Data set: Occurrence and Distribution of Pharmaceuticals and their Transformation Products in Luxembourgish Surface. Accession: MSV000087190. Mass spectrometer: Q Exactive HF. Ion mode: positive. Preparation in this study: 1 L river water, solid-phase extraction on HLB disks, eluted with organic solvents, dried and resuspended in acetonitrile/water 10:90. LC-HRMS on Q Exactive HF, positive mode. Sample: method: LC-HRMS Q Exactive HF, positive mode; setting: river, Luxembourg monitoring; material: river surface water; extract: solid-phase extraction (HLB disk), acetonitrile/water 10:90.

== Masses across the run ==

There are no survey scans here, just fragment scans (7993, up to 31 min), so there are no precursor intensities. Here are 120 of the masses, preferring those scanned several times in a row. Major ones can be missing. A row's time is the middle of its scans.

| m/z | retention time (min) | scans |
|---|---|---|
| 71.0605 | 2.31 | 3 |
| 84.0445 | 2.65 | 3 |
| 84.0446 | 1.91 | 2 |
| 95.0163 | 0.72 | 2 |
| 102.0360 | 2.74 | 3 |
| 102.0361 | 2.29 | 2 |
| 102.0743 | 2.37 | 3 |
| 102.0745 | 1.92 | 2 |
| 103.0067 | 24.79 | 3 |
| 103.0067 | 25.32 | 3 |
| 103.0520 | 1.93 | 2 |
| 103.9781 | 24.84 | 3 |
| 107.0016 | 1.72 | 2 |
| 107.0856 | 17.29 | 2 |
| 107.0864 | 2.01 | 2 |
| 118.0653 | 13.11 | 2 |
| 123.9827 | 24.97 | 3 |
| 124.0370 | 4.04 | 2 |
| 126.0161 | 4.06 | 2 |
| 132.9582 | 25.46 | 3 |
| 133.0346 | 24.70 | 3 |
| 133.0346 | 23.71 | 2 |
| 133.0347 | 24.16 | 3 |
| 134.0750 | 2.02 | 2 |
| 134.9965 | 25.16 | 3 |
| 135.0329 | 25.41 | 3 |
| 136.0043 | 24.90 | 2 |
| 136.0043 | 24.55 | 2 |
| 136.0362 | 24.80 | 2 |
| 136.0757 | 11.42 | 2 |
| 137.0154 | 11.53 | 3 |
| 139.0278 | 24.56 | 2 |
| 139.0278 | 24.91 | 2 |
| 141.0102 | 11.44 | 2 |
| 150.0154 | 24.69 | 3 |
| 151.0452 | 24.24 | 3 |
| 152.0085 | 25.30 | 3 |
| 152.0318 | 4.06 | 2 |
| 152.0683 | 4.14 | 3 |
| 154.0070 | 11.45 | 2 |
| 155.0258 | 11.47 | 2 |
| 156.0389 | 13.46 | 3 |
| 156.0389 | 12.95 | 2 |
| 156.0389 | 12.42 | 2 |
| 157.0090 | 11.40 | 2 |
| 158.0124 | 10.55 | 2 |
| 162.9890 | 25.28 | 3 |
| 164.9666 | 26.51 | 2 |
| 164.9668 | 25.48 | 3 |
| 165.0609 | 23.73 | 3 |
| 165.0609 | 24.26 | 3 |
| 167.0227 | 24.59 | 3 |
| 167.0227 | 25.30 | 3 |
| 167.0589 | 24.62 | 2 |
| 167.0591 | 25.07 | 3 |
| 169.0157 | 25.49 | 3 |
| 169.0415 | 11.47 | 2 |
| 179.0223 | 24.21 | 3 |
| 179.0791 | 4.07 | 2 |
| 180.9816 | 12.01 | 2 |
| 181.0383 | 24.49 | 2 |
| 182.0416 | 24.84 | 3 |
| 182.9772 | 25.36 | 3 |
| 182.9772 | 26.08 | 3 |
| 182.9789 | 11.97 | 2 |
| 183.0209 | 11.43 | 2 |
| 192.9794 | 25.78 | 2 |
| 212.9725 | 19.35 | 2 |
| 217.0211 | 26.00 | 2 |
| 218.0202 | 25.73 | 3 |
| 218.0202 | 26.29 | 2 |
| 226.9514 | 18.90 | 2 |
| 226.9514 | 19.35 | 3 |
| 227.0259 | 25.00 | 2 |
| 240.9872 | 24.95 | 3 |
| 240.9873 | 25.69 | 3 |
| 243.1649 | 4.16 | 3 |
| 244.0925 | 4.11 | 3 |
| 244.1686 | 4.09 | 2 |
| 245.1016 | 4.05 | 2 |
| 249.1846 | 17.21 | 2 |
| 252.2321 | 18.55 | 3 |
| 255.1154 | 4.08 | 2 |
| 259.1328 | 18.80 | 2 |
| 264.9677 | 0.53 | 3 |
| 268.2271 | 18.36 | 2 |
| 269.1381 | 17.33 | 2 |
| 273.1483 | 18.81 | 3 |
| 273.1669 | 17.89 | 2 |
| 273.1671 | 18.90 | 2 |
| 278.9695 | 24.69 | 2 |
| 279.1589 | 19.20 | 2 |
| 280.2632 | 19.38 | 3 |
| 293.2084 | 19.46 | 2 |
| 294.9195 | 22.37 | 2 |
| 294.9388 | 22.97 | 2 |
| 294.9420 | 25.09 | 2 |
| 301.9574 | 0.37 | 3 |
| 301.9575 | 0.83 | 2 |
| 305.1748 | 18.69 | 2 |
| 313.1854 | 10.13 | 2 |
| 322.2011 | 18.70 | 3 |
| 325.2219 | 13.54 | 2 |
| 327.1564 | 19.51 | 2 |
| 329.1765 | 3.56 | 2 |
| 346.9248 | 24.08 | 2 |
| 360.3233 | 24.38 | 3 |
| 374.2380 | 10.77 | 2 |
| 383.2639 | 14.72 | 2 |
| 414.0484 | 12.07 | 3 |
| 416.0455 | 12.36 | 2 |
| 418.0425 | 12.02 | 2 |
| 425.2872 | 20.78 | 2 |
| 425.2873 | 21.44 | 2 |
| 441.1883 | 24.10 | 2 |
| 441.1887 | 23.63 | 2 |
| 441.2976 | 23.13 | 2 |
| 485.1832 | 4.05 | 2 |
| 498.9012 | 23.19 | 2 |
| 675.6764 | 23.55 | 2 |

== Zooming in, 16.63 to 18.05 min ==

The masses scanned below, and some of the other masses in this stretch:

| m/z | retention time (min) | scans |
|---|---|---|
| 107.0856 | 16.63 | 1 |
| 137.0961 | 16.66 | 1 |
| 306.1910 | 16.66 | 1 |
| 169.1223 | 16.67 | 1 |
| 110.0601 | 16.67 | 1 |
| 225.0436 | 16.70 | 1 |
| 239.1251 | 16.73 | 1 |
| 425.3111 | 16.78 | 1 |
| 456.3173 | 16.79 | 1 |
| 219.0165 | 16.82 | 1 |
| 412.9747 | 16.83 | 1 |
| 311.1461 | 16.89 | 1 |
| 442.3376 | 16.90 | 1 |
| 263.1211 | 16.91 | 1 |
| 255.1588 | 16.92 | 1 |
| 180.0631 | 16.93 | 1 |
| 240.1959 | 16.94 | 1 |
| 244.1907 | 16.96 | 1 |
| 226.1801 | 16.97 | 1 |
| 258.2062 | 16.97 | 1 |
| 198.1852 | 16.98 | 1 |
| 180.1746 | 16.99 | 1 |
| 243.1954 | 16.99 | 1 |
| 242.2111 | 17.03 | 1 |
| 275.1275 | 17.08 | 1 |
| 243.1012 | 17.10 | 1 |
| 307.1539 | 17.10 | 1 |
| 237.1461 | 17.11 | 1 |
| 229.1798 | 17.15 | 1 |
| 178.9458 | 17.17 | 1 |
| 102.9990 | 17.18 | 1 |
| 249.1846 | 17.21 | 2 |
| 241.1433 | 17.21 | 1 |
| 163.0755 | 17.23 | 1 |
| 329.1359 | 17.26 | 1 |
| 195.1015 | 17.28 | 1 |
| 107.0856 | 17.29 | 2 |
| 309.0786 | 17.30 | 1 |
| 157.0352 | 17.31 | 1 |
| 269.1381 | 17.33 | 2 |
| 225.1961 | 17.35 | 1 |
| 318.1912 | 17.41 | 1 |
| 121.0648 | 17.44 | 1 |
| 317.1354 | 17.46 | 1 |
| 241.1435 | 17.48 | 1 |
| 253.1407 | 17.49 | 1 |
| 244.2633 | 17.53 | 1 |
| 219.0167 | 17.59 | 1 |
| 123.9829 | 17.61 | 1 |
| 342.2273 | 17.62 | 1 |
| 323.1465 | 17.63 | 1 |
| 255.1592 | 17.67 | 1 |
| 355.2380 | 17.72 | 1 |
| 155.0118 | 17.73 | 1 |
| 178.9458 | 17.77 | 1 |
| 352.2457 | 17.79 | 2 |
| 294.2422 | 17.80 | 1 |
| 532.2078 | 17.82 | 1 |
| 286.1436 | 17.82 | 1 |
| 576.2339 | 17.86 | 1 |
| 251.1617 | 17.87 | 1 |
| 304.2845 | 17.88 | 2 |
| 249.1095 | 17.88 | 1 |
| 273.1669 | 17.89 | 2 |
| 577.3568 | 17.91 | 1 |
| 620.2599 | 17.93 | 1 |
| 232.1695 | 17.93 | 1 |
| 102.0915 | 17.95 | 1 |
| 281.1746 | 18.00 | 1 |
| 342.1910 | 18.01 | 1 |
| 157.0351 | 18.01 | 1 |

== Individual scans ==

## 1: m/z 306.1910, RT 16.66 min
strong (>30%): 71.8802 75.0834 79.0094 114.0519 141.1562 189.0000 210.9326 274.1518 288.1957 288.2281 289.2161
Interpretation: Best ion formula, uncertain: C14H28NO6+. This ion alone may not settle the call.

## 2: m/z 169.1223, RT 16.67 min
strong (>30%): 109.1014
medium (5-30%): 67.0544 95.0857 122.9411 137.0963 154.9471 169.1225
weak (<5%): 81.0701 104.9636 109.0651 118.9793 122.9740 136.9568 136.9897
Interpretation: Likely formula C10H16O2 ([M+H]+, ion C10H17O2+). Estimated probability 0.80.
Fragment ions:
- 67.0544: C5H7+ loss of C5H10O2
- 81.0701: C6H9+ loss of C4H8O2
- 95.0857: C7H11+ loss of C3H6O2
- 109.1014: C8H13+ loss of C2H4O2
- 137.0963: C9H13O+ loss of CH4O
- 169.1225: C10H17O2+ (precursor)

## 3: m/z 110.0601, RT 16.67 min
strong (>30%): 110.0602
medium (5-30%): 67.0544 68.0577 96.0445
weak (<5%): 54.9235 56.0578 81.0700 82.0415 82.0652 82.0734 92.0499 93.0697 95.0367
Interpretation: Likely formula C6H7NO ([M+H]+, ion C6H8NO+). Estimated probability 0.86.
Possible structures (probability):
- 0.27 1-Methyl-2-pyridone, Cn1ccccc1=O as [M+H]+
- 0.04 1-methylpyridin-1-ium-3-ol, C[n+]1cccc(O)c1 as [M]+
- 0.69 not listed
Fragment ions:
- 67.0544: C5H7+ loss of HNCO
- 82.0652: C5H8N+ loss of CO
- 92.0499: C6H6N+ loss of H2O
- 95.0367: C5H5NO+•
- 96.0445: C5H6NO+ loss of CH2
- 110.0602: C6H8NO+ (precursor)

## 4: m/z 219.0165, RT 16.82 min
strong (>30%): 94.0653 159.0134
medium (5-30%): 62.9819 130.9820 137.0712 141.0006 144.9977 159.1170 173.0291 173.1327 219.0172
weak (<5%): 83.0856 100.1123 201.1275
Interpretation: No annotation.

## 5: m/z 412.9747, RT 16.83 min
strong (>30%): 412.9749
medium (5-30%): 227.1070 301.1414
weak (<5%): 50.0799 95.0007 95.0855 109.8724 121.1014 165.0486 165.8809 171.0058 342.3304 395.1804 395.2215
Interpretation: Low-mass fragments fit 121.1014 C9H13+, 95.0855 C7H11+.

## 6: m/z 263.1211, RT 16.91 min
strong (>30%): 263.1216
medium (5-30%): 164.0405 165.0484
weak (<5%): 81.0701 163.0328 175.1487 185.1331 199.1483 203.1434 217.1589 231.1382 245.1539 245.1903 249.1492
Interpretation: Formula candidates: C14H19N2OS+ 0.64. Under C14H19N2OS+: assigned ions: 203.1434 C14H19O+, 165.0484 C8H9N2S+, 81.0701 C6H9+.

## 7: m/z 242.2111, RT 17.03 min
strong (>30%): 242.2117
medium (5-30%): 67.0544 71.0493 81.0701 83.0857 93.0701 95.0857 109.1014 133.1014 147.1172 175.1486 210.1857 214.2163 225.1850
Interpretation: [M+H]+ of C14H27NO2; a weak lead is methyl (Z)-13-aminotridec-8-enoate, COC(=O)CCCCCCC=CCCCCN or something close to it. Estimated probability 0.52.
Fragment ions:
- 67.0544: C5H7+ loss of C9H21NO2
- 71.0493: C4H7O+ loss of C10H21NO
- 81.0701: C6H9+ loss of C8H19NO2
- 83.0857: C6H11+ loss of C8H17NO2
- 93.0701: C7H9+
- 95.0857: C7H11+ loss of C7H17NO2
- 109.1014: C8H13+ loss of C6H15NO2
- 133.1014: C10H13+
- 147.1172: C11H15+
- 175.1486: C13H19+
- 210.1857: C13H24NO+ loss of CH4O
- 214.2163: C13H28NO+ loss of CO
- 225.1850: C14H25O2+ loss of NH3
- 242.2117: C14H28NO2+ (precursor)

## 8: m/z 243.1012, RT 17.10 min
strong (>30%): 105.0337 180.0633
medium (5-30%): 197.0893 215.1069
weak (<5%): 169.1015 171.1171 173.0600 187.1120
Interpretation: Best ion formula, uncertain: C15H15O3+. Much of the strong signal is not assigned to this ion.

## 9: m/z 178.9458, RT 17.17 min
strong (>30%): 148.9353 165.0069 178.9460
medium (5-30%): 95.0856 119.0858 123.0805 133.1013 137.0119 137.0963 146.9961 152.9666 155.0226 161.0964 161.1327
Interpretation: Losses from the precursor: CH2O to 148.9353.

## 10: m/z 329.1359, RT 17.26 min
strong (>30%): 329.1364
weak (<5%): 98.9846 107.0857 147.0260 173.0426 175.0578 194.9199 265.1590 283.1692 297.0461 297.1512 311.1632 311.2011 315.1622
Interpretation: Best ion formula, uncertain: C17H22NaO5+.

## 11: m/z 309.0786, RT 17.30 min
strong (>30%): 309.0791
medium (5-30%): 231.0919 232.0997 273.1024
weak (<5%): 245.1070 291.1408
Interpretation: Likely formula C18H13ClN2O ([M+H]+, ion C18H14ClN2O+). Estimated probability 0.89.
Possible structures for C18H13ClN2O [M+H]+ (probability):
- 0.28 2-chloro-1-[2-(1H-indol-2-yl)-1H-indol-3-yl]ethanone, O=C(CCl)c1c(-c2cc3ccccc3[nH]2)[nH]c2ccccc12
- 0.08 6-chloro-3-[(1-methylindol-3-yl)methylidene]-1H-indol-2-one, Cn1cc(C=C2C(=O)Nc3cc(Cl)ccc32)c2ccccc21
- 0.06 O=c1[nH]cc2cnc(C3=CCCC=C3)c3cc(Cl)ccc3c1-2
- 0.58 not listed
Fragment ions:
- 231.0919: C16H11N2+ loss of C2H3ClO
- 232.0997: C16H12N2+•
- 273.1024: C18H13N2O+ loss of HCl
- 309.0791: C18H14ClN2O+ (precursor)

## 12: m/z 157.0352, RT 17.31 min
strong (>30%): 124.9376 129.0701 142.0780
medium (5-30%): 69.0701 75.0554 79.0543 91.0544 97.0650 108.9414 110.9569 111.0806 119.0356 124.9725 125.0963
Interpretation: Best ion formula, uncertain: C4H13O2S2+. This ion alone may not settle the call.

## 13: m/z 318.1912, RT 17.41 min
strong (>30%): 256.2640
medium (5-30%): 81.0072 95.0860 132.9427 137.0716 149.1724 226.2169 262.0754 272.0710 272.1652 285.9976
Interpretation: Low-mass fragments fit 137.0716 C7H9N2O+, 95.0860 C7H11+.

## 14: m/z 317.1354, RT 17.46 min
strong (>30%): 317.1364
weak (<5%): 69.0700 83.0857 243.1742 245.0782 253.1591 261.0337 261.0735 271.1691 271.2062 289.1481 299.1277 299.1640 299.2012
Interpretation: Best ion formula, uncertain: C16H22NaO5+. This ion alone may not settle the call.

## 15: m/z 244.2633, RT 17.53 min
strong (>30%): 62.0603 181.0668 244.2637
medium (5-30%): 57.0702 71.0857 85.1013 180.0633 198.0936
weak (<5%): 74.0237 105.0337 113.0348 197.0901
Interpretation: Likely formula C15H33NO ([M+H]+, ion C15H34NO+). Estimated probability 0.92.
Possible structures for C15H33NO [M+H]+ (probability):
- 0.15 2-(tridecan-2-ylamino)ethanol, CCCCCCCCCCCC(C)NCCO
- 0.85 not listed
Fragment ions:
- 57.0702: C4H9+ loss of C11H25NO
- 62.0603: C2H8NO+ loss of C13H26
- 71.0857: C5H11+ loss of C10H23NO
- 85.1013: C6H13+ loss of C9H21NO
- 244.2637: C15H34NO+ (precursor)

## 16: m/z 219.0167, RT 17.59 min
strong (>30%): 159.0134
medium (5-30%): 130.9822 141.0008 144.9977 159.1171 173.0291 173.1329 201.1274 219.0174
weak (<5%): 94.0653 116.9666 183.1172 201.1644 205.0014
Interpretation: No annotation.

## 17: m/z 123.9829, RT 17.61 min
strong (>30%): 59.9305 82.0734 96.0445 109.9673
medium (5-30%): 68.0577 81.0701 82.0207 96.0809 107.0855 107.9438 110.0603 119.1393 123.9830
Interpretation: Unknown.

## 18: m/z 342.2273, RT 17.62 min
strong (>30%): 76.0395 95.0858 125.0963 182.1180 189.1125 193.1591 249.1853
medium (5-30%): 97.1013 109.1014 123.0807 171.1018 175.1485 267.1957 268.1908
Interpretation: Tentatively the lipid FA 16:2;O2 amide of glycine (C18H31NO5, [M+H]+). Estimated probability 0.54.
Fragment ions:
- 76.0395: C2H6NO2+
- 95.0858: C7H11+
- 97.1013: C7H13+
- 109.1014: C8H13+
- 123.0807: C8H11O+
- 125.0963: C8H13O+
- 171.1018: C9H15O3+ loss of C9H17NO2
- 175.1485: C13H19+ loss of C5H13NO5
- 182.1180: C10H16NO2+ loss of C8H16O3
- 189.1125: C9H17O4+ loss of C9H15NO
- 193.1591: C13H21O+ loss of C5H11NO4
- 249.1853: C16H25O2+ loss of C2H7NO3
- 267.1957: C16H27O3+ loss of C2H5NO2
- 268.1908: C15H26NO3+ loss of C3H6O2

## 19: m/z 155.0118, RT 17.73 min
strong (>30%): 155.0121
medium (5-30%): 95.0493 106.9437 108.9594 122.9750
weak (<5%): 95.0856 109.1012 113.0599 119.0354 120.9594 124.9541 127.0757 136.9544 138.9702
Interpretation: Reads as iron adduct ion (FeCH11N2O3+). Estimated probability 0.96.

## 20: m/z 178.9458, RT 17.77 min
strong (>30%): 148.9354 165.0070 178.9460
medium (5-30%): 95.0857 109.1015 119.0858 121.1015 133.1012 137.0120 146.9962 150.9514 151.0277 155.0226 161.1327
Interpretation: Losses from the precursor: CH2O to 148.9354.

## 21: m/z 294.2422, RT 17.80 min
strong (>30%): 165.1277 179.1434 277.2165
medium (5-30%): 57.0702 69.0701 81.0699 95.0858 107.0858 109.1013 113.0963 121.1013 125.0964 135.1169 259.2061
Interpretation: Ion formula C18H32NO2+; adduct and structure open. Estimated probability 1.00.
Fragment ions:
- 57.0702: C4H9+
- 69.0701: C5H9+
- 81.0699: C6H9+
- 95.0858: C7H11+ loss of C11H21NO2
- 107.0858: C8H11+ loss of C10H21NO2
- 109.1013: C8H13+ loss of C10H19NO2
- 113.0963: C7H13O+ loss of C11H19NO
- 121.1013: C9H13+ loss of C9H19NO2
- 125.0964: C8H13O+ loss of C10H19NO
- 135.1169: C10H15+ loss of C8H17NO2
- 165.1277: C11H17O+ loss of C7H15NO
- 179.1434: C12H19O+ loss of C6H13NO
- 259.2061: C18H27O+ loss of H2O + NH3
- 277.2165: C18H29O2+ loss of NH3

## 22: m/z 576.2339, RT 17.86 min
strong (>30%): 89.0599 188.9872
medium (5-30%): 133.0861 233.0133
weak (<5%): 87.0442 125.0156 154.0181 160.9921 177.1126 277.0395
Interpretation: Low-mass fragments fit 133.0861 C6H13O3+, 89.0599 C4H9O2+. Commonly read as 133.0861 (polyethylene glycol unit), 89.0599 (polyethylene glycol unit), though other structures fit. Formula candidates: C22H44NO12P2+ 0.24.

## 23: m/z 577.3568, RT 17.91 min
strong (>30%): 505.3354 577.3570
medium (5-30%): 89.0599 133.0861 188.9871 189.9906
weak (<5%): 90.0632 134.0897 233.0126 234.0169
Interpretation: [M+Na]+ of C27H54O11; best candidate, uncertain: CCCCCCCCOCCOCCOCCOCCOCCOCCOCCOCCOCCC(=O)O. Estimated probability 0.50.
Possible structures for C27H54O11 [M+Na]+ (probability):
- 0.50 CCCCCCCCOCCOCCOCCOCCOCCOCCOCCOCCOCCC(=O)O
- 0.50 not listed
Fragment ions:
- 89.0599: C4H9O2+
- 133.0861: C6H13O3+
- 505.3354: C24H50NaO9+ loss of C3H4O2
- 577.3570: C27H54NaO11+ (precursor)

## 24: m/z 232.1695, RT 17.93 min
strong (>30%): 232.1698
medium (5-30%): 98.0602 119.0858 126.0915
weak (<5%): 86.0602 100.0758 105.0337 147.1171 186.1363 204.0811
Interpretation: Likely formula C15H21NO ([M+H]+, ion C15H22NO+). Estimated probability 0.97. Class: Benzene and substituted derivatives.
Fragment ions:
- 86.0602: C4H8NO+ loss of C11H14
- 98.0602: C5H8NO+ loss of C10H14
- 100.0758: C5H10NO+ loss of C10H12
- 105.0337: C7H5O+ loss of C8H17N
- 119.0858: C9H11+ loss of C6H11NO
- 126.0915: C7H12NO+ loss of C8H10
- 147.1171: C11H15+ loss of C4H7NO
- 232.1698: C15H22NO+ (precursor)

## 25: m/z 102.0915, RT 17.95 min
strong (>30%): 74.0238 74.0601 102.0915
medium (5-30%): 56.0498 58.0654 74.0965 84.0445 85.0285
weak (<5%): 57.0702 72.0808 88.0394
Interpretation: Ion formula C5H12NO+; adduct and structure open. Estimated probability 1.00.
Fragment ions:
- 56.0498: C3H6N+ loss of C2H6O
- 58.0654: C3H8N+ loss of C2H4O
- 74.0601: C3H8NO+ loss of C2H4
- 74.0965: C4H12N+ loss of CO
- 102.0915: C5H12NO+ (precursor)

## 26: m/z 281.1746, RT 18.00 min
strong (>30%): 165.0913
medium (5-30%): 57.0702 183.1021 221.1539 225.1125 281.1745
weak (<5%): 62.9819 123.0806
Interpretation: Likely formula C16H24O4 ([M+H]+, ion C16H25O4+). Estimated probability 0.74.
Fragment ions:
- 57.0702: C4H9+
- 165.0913: C10H13O2+ loss of C6H12O2
- 183.1021: C10H15O3+ loss of C6H10O
- 221.1539: C14H21O2+ loss of C2H4O2
- 225.1125: C12H17O4+ loss of C4H8
- 281.1745: C16H25O4+ (precursor)

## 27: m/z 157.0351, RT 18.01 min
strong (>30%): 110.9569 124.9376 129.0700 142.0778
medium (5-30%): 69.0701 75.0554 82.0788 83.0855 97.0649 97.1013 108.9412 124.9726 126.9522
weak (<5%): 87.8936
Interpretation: Best ion formula, uncertain: C4H13O2S2+. This ion alone may not settle the call.

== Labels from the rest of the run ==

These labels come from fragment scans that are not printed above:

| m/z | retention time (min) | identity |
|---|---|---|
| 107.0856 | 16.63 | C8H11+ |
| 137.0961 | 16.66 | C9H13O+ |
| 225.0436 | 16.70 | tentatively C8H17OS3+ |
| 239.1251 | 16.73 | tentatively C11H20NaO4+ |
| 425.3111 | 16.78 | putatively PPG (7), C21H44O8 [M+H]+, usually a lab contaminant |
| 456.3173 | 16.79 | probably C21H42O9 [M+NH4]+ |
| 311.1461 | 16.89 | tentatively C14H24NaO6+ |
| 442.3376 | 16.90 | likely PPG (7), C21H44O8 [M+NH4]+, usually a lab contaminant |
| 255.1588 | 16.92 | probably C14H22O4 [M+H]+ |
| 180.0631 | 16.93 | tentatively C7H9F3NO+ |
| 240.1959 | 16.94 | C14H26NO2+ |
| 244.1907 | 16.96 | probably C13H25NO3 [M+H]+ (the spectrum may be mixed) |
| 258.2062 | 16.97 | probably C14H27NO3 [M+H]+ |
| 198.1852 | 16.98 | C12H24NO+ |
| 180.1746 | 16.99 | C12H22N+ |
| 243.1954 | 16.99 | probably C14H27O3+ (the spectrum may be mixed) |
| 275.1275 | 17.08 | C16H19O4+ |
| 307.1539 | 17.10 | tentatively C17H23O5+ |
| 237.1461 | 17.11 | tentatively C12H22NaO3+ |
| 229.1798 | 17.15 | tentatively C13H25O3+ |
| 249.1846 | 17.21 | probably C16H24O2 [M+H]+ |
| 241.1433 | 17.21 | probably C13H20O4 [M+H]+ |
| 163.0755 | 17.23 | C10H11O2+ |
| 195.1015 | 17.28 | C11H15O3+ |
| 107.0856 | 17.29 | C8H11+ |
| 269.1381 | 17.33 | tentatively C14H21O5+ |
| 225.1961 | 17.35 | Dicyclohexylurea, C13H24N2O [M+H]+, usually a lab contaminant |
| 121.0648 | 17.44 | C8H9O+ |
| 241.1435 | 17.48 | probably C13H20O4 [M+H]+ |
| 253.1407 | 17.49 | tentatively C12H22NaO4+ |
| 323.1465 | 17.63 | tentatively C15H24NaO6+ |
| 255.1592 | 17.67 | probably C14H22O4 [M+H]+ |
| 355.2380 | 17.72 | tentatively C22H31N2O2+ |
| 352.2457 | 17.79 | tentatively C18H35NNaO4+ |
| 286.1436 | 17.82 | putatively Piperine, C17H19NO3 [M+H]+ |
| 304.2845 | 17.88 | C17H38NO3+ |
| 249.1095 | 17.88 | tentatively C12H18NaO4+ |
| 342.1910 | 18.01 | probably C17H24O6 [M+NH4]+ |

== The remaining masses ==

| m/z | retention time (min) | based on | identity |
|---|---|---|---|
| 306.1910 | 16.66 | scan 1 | tentatively C14H28NO6+ |
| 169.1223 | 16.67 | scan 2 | probably C10H16O2 [M+H]+ |
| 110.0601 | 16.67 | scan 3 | probably C6H7NO [M+H]+ |
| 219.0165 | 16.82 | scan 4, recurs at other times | unlabelled (perhaps background, or a peak's tail) |
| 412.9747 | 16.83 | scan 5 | unlabelled |
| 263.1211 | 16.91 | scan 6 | unlabelled |
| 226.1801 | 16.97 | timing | probably [M+H-H2O]+ of the molecule that gives 244.1907 (C13H25NO3) |
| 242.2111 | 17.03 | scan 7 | tentatively methyl (Z)-13-aminotridec-8-enoate or an isomer, C14H27NO2 [M+H]+ |
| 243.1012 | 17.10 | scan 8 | tentatively C15H15O3+ (the spectrum may be mixed) |
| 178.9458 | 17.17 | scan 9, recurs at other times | unlabelled (perhaps background, or a peak's tail) |
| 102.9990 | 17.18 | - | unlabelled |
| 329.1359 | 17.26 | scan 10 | tentatively C17H22NaO5+ |
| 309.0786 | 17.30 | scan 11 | probably C18H13ClN2O [M+H]+ |
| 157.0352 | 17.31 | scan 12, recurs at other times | tentatively C4H13O2S2+ (perhaps background, or a peak's tail) |
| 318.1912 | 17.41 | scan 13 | unlabelled |
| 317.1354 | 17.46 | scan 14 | tentatively C16H22NaO5+ |
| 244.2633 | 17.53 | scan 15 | probably C15H33NO [M+H]+ |
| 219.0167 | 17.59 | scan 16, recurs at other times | unlabelled (perhaps background, or a peak's tail) |
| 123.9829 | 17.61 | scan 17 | unlabelled |
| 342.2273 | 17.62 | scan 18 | tentatively FA 16:2;O2 amide of glycine, C18H31NO5 [M+H]+ |
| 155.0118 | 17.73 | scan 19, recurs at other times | probably an iron adduct ion (perhaps background, or a peak's tail) |
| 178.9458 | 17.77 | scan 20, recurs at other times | unlabelled (perhaps background, or a peak's tail) |
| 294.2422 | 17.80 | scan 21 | C18H32NO2+ |
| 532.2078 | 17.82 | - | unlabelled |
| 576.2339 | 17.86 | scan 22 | unlabelled |
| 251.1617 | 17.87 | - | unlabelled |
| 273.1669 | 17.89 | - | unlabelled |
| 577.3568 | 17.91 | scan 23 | tentatively CCCCCCCCOCCOCCOCCOCCOCCOCCOCCOCCOCCC(=O)O, C27H54O11 [M+Na]+, usually a lab contaminant |
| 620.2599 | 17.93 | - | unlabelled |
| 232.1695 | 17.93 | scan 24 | probably C15H21NO [M+H]+ |
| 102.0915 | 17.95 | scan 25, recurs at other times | C5H12NO+ (perhaps background, or a peak's tail) |
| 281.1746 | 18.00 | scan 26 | probably C16H24O4 [M+H]+ |
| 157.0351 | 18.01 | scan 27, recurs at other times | tentatively C4H13O2S2+ (perhaps background, or a peak's tail) |

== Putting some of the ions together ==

- At 16.96 min, 2 masses probably come from one molecule, C13H25NO3: 244.1907 [M+H]+ and 226.1801 [M+H-H2O]+.